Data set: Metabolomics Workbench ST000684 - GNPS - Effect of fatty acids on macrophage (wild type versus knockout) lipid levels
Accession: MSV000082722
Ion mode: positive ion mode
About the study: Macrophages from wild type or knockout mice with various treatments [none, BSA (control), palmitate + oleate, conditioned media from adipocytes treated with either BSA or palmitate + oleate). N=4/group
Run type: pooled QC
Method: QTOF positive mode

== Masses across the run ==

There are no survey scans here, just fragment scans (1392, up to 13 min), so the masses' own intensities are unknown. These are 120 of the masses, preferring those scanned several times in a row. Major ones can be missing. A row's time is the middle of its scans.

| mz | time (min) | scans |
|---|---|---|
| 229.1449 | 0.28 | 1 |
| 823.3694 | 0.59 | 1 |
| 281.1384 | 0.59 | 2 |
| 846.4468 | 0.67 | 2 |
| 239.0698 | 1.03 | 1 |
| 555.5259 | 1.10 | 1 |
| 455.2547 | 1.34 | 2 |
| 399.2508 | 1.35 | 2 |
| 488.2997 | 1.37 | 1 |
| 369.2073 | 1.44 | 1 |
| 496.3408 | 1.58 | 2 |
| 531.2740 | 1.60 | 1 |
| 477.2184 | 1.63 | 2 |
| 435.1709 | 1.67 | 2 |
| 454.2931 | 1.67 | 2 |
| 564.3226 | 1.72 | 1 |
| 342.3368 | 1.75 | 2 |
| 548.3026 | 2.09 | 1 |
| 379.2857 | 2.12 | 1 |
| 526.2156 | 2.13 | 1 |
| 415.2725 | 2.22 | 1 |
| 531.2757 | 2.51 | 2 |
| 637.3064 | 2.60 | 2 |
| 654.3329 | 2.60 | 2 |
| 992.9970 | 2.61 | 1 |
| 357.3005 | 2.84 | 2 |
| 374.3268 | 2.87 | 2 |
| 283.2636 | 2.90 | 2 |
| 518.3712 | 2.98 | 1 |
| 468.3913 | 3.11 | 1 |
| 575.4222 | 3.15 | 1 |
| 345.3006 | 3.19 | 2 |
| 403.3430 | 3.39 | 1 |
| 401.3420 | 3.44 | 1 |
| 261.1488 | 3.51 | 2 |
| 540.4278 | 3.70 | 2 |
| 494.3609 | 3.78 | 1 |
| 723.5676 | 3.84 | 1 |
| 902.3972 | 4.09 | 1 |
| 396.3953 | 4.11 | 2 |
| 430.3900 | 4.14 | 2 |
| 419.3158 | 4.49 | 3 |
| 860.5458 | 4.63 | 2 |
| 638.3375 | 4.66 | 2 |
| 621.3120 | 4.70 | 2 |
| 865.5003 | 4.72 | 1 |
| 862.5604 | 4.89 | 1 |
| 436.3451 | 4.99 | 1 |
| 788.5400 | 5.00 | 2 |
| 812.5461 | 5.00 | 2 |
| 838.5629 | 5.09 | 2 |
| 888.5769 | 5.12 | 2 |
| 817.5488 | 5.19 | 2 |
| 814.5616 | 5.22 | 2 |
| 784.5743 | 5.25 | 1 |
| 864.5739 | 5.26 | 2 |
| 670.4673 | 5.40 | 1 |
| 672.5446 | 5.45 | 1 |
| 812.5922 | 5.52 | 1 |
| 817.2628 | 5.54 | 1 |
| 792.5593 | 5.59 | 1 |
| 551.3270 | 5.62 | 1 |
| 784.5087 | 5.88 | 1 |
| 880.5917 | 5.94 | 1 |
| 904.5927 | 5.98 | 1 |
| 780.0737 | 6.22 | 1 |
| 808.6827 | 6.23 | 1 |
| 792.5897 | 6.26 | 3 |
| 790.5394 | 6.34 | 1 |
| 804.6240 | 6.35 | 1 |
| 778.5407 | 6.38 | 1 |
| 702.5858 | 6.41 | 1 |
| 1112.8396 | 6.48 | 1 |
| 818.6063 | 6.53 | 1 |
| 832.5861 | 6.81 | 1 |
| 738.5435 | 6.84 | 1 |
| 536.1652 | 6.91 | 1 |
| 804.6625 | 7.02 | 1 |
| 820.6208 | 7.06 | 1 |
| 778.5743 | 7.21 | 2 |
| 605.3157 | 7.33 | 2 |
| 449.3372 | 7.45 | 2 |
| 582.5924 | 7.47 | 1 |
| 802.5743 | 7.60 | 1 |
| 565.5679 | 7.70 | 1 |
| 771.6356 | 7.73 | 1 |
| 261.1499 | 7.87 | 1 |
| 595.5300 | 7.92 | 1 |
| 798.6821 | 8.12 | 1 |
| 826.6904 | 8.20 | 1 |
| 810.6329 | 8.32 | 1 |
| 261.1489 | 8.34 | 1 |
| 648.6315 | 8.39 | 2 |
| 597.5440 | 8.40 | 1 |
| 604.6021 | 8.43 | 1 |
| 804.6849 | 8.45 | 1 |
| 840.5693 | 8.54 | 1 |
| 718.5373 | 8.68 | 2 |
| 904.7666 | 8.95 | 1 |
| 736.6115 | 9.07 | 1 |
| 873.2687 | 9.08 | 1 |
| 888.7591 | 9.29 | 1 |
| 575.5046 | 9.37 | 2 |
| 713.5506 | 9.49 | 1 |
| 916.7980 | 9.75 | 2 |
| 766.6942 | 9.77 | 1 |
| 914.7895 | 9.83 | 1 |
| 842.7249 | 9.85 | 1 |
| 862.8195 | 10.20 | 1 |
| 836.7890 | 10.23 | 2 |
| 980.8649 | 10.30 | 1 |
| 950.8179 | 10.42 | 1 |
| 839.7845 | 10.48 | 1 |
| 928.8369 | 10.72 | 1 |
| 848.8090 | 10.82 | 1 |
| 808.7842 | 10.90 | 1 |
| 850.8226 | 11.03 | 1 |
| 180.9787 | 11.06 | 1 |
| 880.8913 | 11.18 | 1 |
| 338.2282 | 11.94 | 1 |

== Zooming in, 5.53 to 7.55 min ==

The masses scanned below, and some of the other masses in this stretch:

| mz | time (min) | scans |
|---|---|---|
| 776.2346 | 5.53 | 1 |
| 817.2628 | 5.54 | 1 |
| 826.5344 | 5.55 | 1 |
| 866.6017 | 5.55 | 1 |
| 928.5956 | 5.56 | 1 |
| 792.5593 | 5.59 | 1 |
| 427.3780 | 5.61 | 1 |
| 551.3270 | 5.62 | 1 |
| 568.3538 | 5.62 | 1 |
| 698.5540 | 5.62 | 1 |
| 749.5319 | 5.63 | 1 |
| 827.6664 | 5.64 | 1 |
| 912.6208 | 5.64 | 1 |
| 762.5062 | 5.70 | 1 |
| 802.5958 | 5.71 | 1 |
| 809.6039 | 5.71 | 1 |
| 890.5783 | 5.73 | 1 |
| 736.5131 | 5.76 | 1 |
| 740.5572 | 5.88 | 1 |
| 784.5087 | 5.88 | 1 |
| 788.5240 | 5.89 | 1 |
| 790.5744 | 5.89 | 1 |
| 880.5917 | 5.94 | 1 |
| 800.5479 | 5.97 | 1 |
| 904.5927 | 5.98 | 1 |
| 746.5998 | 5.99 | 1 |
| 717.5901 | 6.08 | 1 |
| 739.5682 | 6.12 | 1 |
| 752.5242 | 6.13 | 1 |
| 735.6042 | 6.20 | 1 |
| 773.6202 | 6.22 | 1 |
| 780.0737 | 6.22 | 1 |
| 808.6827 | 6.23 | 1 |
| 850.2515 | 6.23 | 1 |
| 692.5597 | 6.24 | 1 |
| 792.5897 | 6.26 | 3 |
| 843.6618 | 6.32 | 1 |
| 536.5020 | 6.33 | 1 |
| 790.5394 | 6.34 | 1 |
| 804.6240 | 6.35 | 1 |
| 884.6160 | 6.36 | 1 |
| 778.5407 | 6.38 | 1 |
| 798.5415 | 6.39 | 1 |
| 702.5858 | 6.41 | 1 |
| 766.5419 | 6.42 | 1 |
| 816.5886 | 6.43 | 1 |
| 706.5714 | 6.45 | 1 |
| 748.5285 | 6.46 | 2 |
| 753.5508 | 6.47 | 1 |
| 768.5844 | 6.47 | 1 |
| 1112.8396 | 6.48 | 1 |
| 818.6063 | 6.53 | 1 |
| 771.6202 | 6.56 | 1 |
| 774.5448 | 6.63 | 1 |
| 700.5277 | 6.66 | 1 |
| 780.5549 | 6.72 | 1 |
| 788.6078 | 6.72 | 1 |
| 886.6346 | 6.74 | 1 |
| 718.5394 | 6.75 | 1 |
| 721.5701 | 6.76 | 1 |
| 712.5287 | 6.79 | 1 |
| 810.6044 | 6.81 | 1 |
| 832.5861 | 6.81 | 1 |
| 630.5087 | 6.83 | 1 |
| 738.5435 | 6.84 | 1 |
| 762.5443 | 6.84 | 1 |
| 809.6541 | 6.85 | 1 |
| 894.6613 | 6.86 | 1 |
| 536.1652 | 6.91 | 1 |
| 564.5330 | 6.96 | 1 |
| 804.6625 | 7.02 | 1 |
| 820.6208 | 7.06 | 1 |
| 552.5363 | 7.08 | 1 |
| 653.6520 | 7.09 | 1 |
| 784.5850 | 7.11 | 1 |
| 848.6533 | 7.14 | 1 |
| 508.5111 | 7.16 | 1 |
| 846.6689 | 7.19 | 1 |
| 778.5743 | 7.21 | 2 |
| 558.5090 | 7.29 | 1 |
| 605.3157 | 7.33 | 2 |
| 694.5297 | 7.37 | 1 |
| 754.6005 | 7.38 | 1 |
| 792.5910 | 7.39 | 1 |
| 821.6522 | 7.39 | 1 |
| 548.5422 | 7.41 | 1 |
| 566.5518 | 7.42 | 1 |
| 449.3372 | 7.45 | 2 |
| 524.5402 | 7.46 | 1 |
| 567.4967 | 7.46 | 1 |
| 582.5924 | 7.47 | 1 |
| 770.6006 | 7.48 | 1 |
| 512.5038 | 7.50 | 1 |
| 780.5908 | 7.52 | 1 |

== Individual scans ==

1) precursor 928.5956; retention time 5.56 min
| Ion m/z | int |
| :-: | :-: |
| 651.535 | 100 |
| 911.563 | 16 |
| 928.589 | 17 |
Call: Tentatively the lipid PI 40:6 (C49H83O13P, [M+NH4]+). (p = 0.58).
Assigned peaks: 928.589 C49H87NO13P+ precursor; 911.563 C49H84O13P+ (loss of NH3)

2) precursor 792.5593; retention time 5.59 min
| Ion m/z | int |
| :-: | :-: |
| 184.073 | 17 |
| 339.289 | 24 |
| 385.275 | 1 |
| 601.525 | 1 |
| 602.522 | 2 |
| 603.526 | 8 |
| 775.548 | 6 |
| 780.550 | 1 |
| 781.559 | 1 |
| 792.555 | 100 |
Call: Tentative composition C45H79NO8P+. This scan alone may not settle the call. (p = 0.72).
Assigned peaks: 792.555 C45H79NO8P+ precursor; 775.548 C45H78NO7P+•; 385.275 C25H37O3+; 339.289 C21H39O3+; 184.073 C5H15NO4P+

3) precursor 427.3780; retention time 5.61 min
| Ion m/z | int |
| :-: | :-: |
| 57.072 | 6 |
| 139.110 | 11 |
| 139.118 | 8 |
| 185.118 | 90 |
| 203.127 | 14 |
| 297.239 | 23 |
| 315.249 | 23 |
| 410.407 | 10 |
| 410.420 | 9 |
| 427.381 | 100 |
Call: Composition C26H51O4+; not identified further. This scan alone may not settle the call.

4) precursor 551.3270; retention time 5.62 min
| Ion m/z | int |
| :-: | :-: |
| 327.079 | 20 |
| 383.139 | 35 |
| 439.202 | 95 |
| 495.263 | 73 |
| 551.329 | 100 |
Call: Tentatively bis(2,4-ditert-butylphenyl) phenyl phosphate, CC(C)(C)c1ccc(OP(=O)(Oc2ccccc2)Oc2ccc(C(C)(C)C)cc2C(C)(C)C)c(C(C)(C)C)c1 (C34H47O4P, [M+H]+). (p = 0.55). Class: Organic phosphoric acids and derivatives.
Possible structures for C34H47O4P [M+H]+ (probability): bis(2,4-ditert-butylphenyl) phenyl phosphate, CC(C)(C)c1ccc(OP(=O)(Oc2ccccc2)Oc2ccc(C(C)(C)C)cc2C(C)(C)C)c(C(C)(C)C)c1 0.55; not listed 0.45
Assigned peaks: 551.329 C34H48O4P+ precursor; 495.263 C30H40O4P+ (loss of C4H8); 439.202 C26H32O4P+; 383.139 C22H24O4P+; 327.079 C18H16O4P+

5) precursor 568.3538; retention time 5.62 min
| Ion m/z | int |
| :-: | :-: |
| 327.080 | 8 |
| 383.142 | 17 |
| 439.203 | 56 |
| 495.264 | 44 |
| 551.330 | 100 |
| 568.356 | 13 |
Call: Appears at about the same time as scan 4, and the two masses fit one molecule, C34H47O4P, as [M+H]+ there and [M+NH4]+ here. That would make the ion C34H51NO4P+.
Possible structures for C34H47O4P [M+NH4]+ (probability): bis(2,4-ditert-butylphenyl) phenyl phosphate, CC(C)(C)c1ccc(OP(=O)(Oc2ccccc2)Oc2ccc(C(C)(C)C)cc2C(C)(C)C)c(C(C)(C)C)c1 0.22; CC(C)(C)c1ccc(OP(=O)(Oc2ccc(C(C)(C)C)cc2)Oc2ccc(C(C)(C)C)cc2C(C)(C)C)cc1 (in silico) 0.12; not listed 0.66
Assigned peaks: 568.356 C34H51NO4P+ precursor; 551.330 C34H48O4P+ (loss of NH3); 495.264 C30H40O4P+ (loss of C4H11N); 439.203 C26H32O4P+; 383.142 C22H24O4P+; 327.080 C18H16O4P+

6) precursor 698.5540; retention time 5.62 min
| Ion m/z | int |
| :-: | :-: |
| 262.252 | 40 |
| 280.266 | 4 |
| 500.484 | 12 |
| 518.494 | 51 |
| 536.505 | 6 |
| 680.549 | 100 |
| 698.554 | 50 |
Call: Tentatively the lipid HexCer 34:2;O2 (C40H75NO8, [M+H]+). (p = 0.52).
Assigned peaks: 698.554 C40H76NO8+ precursor; 680.549 C40H74NO7+ (loss of H2O); 536.505 C34H66NO3+; 518.494 C34H64NO2+; 500.484 C34H62NO+; 262.252 C18H32N+

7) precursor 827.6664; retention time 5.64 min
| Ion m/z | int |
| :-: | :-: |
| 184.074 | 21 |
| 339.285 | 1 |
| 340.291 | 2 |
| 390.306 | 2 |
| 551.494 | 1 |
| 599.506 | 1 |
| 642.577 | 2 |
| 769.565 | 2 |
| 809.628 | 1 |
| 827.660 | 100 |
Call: Tentative composition C47H92N2O7P+.
Assigned peaks: 827.660 C47H92N2O7P+ precursor; 184.074 C5H15NO4P+

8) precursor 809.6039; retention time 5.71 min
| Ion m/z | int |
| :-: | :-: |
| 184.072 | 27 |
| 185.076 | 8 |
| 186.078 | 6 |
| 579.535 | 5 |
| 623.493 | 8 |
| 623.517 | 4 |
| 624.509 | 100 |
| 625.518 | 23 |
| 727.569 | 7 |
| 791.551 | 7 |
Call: Tentative composition C42H86N2O10P+. (p = 0.58)

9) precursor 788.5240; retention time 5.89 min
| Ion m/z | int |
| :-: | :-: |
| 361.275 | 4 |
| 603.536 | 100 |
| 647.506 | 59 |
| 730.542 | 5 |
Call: Fragments are those of a phosphatidylethanolamine. Mass fits PE 40:8, C45H74NO8P, as [M+H]+. Only the total of carbons and double bonds is known.
Assigned peaks: 647.506 C43H67O4+; 603.536 C39H71O4+

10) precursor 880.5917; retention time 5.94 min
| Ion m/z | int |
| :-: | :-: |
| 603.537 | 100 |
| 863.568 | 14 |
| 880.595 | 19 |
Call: Composition C45H87NO13P+; not identified further. (p = 1.00). Class: Glycerophospholipids.
Assigned peaks: 880.595 C45H87NO13P+ precursor; 863.568 C45H84O13P+ (loss of NH3)

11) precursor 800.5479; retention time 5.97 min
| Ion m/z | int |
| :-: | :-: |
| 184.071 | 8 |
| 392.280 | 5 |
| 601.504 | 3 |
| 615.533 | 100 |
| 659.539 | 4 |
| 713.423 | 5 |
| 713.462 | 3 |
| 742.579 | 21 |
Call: Level 3: PS 37:3 | C43H78NO10P | [M+H]+. Sum composition; the individual chains are not resolved.
Assigned peaks: 615.533 C40H71O4+; 392.280 C23H38NO4+

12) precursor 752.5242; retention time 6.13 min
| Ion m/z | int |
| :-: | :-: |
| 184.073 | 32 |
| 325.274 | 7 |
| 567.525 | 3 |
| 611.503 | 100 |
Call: Composition C42H75NO8P+; not identified further. (p = 1.00). Class: Glycerophospholipids.
Assigned peaks: 611.503 C40H67O4+; 325.274 C20H37O3+; 184.073 C5H15NO4P+

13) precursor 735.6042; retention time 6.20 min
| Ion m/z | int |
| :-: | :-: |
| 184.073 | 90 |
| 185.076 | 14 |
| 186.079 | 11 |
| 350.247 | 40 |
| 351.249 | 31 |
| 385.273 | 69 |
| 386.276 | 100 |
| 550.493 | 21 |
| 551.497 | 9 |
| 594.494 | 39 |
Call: Ranked ion formulas (unconfirmed): C40H84N2O7P+ 0.10.

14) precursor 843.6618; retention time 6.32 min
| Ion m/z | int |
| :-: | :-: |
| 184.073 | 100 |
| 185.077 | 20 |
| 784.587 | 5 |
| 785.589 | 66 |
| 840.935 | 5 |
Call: Tentative composition C47H92N2O8P+.
Assigned peaks: 785.589 C44H84NO8P+•; 784.587 C44H83NO8P+ (loss of C3H9N); 184.073 C5H15NO4P+

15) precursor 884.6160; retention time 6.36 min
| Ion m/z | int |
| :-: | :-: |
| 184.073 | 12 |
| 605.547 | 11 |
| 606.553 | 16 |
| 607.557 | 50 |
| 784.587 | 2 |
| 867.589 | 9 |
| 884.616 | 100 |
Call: Tentatively the lipid PC 44:9 (C52H86NO8P, [M+H]+). (p = 0.64).
Assigned peaks: 884.616 C52H87NO8P+ precursor; 867.589 C52H84O8P+ (loss of NH3); 605.547 C39H73O4+; 184.073 C5H15NO4P+

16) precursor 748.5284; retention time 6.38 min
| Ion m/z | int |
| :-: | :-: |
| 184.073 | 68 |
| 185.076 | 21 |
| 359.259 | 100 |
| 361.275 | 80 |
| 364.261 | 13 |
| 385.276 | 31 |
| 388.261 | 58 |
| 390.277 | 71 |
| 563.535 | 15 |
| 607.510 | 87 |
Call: Composition C43H75NO7P+; not identified further. (p = 1.00). Class: Glycerophospholipids.
Assigned peaks: 607.510 C41H67O3+; 364.261 C18H39NO4P+; 361.275 C23H37O3+; 359.259 C23H35O3+; 184.073 C5H15NO4P+

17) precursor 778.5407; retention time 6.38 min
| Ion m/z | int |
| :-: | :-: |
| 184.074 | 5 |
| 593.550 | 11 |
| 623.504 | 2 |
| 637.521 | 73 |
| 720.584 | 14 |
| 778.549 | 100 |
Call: The ion is best explained as C44H77NO8P+.
Assigned peaks: 637.521 C42H69O4+; 593.550 C38H73O4+; 184.074 C5H15NO4P+

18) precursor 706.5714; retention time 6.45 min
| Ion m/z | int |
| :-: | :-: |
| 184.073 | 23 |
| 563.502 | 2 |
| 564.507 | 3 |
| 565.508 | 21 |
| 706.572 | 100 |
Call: Likely the lipid PC O-31:0 (C39H80NO7P, [M+H]+). (p = 0.85).
Assigned peaks: 706.572 C39H81NO7P+ precursor; 563.502 C36H67O4+; 184.073 C5H15NO4P+

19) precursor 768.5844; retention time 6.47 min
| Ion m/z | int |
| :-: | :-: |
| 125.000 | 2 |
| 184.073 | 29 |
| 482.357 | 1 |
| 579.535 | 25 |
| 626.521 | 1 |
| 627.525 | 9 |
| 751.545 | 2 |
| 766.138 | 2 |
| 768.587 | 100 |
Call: Tentative composition C44H81NO7P+. What was isolated is the M+2 isotope of that ion. (p = 0.64)

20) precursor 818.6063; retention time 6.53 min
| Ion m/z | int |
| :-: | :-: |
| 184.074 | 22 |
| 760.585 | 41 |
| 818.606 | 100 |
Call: Level 3: PC O-40:7 | C48H84NO7P | [M+H]+. Only the total of carbons and double bonds is known.
Assigned peaks: 818.606 C48H85NO7P+ precursor; 184.074 C5H15NO4P+

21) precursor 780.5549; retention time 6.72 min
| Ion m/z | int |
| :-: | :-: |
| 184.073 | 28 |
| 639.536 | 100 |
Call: Composition C44H79NO8P+; not identified further. (p = 1.00). Class: Glycerophospholipids.
Assigned peaks: 639.536 C42H71O4+; 184.073 C5H15NO4P+

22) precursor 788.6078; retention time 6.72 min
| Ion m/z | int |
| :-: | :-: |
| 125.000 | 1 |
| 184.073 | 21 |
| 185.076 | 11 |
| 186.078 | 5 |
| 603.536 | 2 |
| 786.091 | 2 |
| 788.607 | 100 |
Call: Composition C44H85NO8P+; not identified further. (p = 0.95) Class: Glycerophospholipids. What was isolated is the M+2 isotope of that ion.

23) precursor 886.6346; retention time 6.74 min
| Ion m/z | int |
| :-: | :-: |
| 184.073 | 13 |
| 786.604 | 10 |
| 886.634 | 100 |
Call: Tentative composition C52H89NO8P+. (p = 0.68). Class: Glycerophospholipids.
Assigned peaks: 886.634 C52H89NO8P+ precursor; 184.073 C5H15NO4P+

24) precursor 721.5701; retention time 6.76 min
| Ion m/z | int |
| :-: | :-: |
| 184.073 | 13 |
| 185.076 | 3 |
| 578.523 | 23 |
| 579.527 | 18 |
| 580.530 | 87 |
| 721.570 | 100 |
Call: Ranked ion formulas (unconfirmed): C42H77N2O7+ 0.09.

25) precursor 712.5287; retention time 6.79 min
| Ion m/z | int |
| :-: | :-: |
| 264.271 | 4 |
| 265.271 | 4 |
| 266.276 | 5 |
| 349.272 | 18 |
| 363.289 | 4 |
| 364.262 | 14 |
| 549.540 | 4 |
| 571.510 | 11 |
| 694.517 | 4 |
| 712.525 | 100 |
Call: C40H75NO7P+; most likely C40H74NO7P as [M+H]+. No structure assigned. (p = 0.93). Class: Glycerophospholipids.
Assigned peaks: 712.525 C40H75NO7P+ precursor; 694.517 C40H73NO6P+ (loss of H2O); 571.510 C38H67O3+; 363.289 C23H39O3+; 349.272 C22H37O3+

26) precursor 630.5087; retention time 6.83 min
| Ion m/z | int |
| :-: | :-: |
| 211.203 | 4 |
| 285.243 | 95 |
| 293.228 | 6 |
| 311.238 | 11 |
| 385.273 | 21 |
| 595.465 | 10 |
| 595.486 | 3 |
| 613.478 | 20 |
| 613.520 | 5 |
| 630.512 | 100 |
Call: Tentative composition C39H68NO5+.
Assigned peaks: 630.512 C39H68NO5+ precursor; 385.273 C25H37O3+; 311.238 C22H31O+; 293.228 C22H29+; 285.243 C17H33O3+

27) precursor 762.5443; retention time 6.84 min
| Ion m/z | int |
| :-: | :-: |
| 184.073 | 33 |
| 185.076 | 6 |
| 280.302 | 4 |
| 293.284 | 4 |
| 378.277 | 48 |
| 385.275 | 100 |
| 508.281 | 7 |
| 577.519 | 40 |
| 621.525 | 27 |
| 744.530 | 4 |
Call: Composition C44H77NO7P+; not identified further. (p = 1.00). Class: Glycerophospholipids.
Assigned peaks: 744.530 C44H75NO6P+ (loss of H2O); 621.525 C42H69O3+; 577.519 C37H69O4+; 508.281 C27H43NO6P+; 385.275 C25H37O3+; 184.073 C5H15NO4P+

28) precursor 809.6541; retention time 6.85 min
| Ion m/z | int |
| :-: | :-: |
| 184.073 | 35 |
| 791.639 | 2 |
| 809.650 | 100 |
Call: C47H90N2O6P+; most likely C47H89N2O6P as [M+H]+. No structure assigned. (p = 0.99). Class: Sphingolipids.
Assigned peaks: 809.650 C47H90N2O6P+ precursor; 791.639 C47H88N2O5P+ (loss of H2O); 184.073 C5H15NO4P+

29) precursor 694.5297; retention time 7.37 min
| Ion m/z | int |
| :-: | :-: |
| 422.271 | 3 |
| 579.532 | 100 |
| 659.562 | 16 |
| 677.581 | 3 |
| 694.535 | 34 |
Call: Reads as inorganic or metal-containing ion. (p = 0.80)

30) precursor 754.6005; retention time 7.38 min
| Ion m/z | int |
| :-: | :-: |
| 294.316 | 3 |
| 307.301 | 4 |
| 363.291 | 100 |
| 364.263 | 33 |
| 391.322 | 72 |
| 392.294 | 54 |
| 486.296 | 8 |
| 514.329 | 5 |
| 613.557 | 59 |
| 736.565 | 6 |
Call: Ranked ion formulas (unconfirmed): C47H80NO6+ 0.35.

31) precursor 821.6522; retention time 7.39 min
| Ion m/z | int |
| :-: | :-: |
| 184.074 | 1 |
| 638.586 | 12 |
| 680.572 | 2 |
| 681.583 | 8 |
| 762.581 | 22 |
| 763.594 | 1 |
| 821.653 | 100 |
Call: C46H91N2NaO6P+; most likely C46H91N2O6P as [M+Na]+. No structure assigned. (p = 0.96). Class: Sphingolipids.
Assigned peaks: 821.653 C46H91N2NaO6P+ precursor; 763.594 C44H85NaO6P+ (loss of C2H6N2); 762.581 C43H82NNaO6P+ (loss of C3H9N)

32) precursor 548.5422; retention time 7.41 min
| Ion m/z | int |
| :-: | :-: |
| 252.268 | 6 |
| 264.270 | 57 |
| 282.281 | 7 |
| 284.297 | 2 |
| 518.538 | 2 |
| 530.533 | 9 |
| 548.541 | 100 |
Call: Composition C36H70NO2+; not identified further. Another ion of the same compound would help confirm this. (p = 0.95).
Assigned peaks: 548.541 C36H70NO2+ precursor; 264.270 C18H34N+; 252.268 C17H34N+

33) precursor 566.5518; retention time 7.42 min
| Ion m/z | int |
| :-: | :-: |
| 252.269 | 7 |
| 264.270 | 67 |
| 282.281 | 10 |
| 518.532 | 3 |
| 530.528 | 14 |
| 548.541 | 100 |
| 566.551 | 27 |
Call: Fragments are those of a ceramide. Mass fits Cer 18:1;O2/18:0, C36H71NO3, as [M+H]+. Double-bond positions are not determined.
Assigned peaks: 566.551 C36H72NO3+ precursor; 548.541 C36H70NO2+ (loss of H2O); 530.528 C36H68NO+ (loss of 2 H2O); 282.281 C18H36NO+; 264.270 C18H34N+; 252.269 C17H34N+

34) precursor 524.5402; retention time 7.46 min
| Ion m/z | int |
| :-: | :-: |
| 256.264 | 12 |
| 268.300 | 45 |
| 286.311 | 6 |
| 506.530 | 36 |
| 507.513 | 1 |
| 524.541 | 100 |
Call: C34H70NO2+; most likely C34H69NO2 as [M+H]+. No structure assigned. (p = 0.99).
Assigned peaks: 524.541 C34H70NO2+ precursor; 506.530 C34H68NO+ (loss of H2O); 286.311 C18H40NO+; 268.300 C18H38N+; 256.264 C16H34NO+

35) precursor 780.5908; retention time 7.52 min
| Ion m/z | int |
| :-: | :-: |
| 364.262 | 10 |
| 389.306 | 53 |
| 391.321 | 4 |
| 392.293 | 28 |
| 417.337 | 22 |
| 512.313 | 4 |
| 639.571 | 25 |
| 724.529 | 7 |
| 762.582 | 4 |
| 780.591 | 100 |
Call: C45H83NO7P+; most likely C45H82NO7P as [M+H]+. No structure assigned. (p = 0.99). Class: Glycerophospholipids.
Assigned peaks: 780.591 C45H83NO7P+ precursor; 762.582 C45H81NO6P+ (loss of H2O); 724.529 C41H75NO7P+ (loss of C4H8); 639.571 C43H75O3+; 512.313 C27H47NO6P+; 417.337 C27H45O3+; 391.321 C25H43O3+; 389.306 C25H41O3+

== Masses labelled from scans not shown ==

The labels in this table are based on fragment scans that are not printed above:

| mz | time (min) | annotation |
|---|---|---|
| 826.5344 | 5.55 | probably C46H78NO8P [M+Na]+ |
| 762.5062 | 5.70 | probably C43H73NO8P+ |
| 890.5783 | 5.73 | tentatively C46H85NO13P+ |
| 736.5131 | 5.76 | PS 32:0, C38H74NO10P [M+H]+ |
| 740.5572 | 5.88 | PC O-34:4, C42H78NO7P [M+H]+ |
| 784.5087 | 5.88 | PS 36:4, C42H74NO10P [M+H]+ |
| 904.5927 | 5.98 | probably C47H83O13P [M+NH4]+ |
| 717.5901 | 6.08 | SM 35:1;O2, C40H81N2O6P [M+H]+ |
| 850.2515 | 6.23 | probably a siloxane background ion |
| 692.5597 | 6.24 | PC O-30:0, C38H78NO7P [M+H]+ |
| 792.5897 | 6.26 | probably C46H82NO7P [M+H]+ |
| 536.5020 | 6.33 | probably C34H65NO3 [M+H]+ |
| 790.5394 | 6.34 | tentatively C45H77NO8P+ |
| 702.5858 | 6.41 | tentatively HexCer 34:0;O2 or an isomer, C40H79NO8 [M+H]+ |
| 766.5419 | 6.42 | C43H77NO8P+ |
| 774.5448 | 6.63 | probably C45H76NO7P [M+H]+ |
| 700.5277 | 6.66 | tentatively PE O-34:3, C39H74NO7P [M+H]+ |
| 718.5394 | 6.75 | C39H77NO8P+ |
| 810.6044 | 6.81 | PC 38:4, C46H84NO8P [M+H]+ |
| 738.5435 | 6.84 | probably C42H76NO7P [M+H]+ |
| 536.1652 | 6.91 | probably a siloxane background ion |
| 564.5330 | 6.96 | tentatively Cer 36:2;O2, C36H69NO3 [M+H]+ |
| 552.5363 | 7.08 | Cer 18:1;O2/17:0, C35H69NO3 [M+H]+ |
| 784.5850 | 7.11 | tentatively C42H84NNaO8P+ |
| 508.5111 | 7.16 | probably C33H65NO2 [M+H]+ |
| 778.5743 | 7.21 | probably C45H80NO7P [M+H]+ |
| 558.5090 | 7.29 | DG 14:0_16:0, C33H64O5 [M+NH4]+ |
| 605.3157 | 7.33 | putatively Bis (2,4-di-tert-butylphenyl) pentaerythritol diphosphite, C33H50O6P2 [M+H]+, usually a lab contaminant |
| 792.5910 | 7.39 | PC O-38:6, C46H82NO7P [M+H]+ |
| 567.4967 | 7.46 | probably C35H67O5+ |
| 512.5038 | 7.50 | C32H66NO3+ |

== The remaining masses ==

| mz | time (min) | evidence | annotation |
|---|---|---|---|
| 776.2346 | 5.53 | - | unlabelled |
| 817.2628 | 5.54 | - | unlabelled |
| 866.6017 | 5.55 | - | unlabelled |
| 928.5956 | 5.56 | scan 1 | tentatively PI 40:6, C49H83O13P [M+NH4]+ |
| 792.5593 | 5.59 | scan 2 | tentatively C45H79NO8P+ |
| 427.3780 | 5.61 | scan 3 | probably C26H51O4+ |
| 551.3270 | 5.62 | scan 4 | tentatively bis(2,4-ditert-butylphenyl) phenyl phosphate, C34H47O4P [M+H]+, usually a lab contaminant |
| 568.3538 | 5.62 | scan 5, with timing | probably [M+NH4]+ of the molecule that gives 551.3270 (tentatively bis(2,4-ditert-butylphenyl) phenyl phosphate), usually a lab contaminant |
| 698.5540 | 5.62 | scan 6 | tentatively HexCer 34:2;O2, C40H75NO8 [M+H]+ |
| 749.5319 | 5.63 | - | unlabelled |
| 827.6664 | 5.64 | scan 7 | tentatively C47H92N2O7P+ |
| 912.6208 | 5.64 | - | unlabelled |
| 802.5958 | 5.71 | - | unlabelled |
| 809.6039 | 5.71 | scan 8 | tentatively C42H86N2O10P+ |
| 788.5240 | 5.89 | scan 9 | PE 40:8, C45H74NO8P [M+H]+ |
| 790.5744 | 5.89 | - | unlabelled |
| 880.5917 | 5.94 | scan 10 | C45H87NO13P+ |
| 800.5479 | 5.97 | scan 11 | PS 37:3, C43H78NO10P [M+H]+ |
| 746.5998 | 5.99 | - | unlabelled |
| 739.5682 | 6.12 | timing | probably [M+Na]+ of the molecule that gives 717.5901 (SM 35:1;O2) |
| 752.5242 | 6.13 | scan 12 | C42H75NO8P+ |
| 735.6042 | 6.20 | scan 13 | unlabelled |
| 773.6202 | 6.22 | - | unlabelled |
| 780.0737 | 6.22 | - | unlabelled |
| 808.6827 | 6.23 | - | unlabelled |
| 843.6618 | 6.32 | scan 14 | tentatively C47H92N2O8P+ |
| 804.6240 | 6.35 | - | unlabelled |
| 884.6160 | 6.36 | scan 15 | tentatively PC 44:9, C52H86NO8P [M+H]+ |
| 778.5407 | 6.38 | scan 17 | C44H77NO8P+ |
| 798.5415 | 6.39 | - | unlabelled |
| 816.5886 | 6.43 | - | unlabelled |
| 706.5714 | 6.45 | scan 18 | likely PC O-31:0, C39H80NO7P [M+H]+ |
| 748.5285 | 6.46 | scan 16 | C43H75NO7P+ |
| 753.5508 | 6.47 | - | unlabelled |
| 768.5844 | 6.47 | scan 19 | perhaps an isotope peak of C44H81NO7P+ |
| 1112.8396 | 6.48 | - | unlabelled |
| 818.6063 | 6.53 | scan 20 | PC O-40:7, C48H84NO7P [M+H]+ |
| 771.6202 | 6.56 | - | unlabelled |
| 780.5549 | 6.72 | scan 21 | C44H79NO8P+ |
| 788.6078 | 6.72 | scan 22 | perhaps an isotope peak of C44H85NO8P+ |
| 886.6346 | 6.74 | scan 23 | tentatively C52H89NO8P+ |
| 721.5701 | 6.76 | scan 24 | unlabelled |
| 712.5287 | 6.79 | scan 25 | probably C40H74NO7P [M+H]+ |
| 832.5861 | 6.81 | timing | probably [M+Na]+ of the molecule that gives 810.6044 (PC 38:4) |
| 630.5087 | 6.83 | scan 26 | tentatively C39H68NO5+ |
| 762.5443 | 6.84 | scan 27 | C44H77NO7P+ |
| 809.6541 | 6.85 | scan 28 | probably C47H89N2O6P [M+H]+ |
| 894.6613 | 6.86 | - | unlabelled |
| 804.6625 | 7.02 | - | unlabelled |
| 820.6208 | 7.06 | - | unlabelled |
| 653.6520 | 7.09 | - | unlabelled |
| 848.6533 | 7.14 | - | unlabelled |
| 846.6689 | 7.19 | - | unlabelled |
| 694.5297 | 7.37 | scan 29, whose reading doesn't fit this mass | unlabelled |
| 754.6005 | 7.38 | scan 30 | unlabelled |
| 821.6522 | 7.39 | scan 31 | probably C46H91N2O6P [M+Na]+ |
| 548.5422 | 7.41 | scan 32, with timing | probably [M+H-H2O]+ of the molecule that gives 566.5518 (Cer 18:1;O2/18:0) |
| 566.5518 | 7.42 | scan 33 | Cer 18:1;O2/18:0, C36H71NO3 [M+H]+ |
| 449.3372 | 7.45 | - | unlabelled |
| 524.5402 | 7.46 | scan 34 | probably C34H69NO2 [M+H]+ |
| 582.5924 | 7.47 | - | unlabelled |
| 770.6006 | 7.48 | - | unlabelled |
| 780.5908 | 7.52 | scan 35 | probably C45H82NO7P [M+H]+ |

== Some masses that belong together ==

- At 5.62 min, 2 masses probably come from one molecule, tentatively bis(2,4-ditert-butylphenyl) phenyl phosphate (C34H47O4P), usually a lab contaminant: 551.3270 [M+H]+ and 568.3538 [M+NH4]+.
- At 6.08 min, 2 masses probably come from one molecule, SM 35:1;O2 (C40H81N2O6P): 717.5901 [M+H]+ and 739.5682 [M+Na]+.
- At 6.81 min, 2 masses probably come from one molecule, PC 38:4 (C46H84NO8P): 810.6044 [M+H]+ and 832.5861 [M+Na]+.
- At 7.42 min, 2 masses probably come from one molecule, Cer 18:1;O2/18:0 (C36H71NO3): 566.5518 [M+H]+ and 548.5422 [M+H-H2O]+.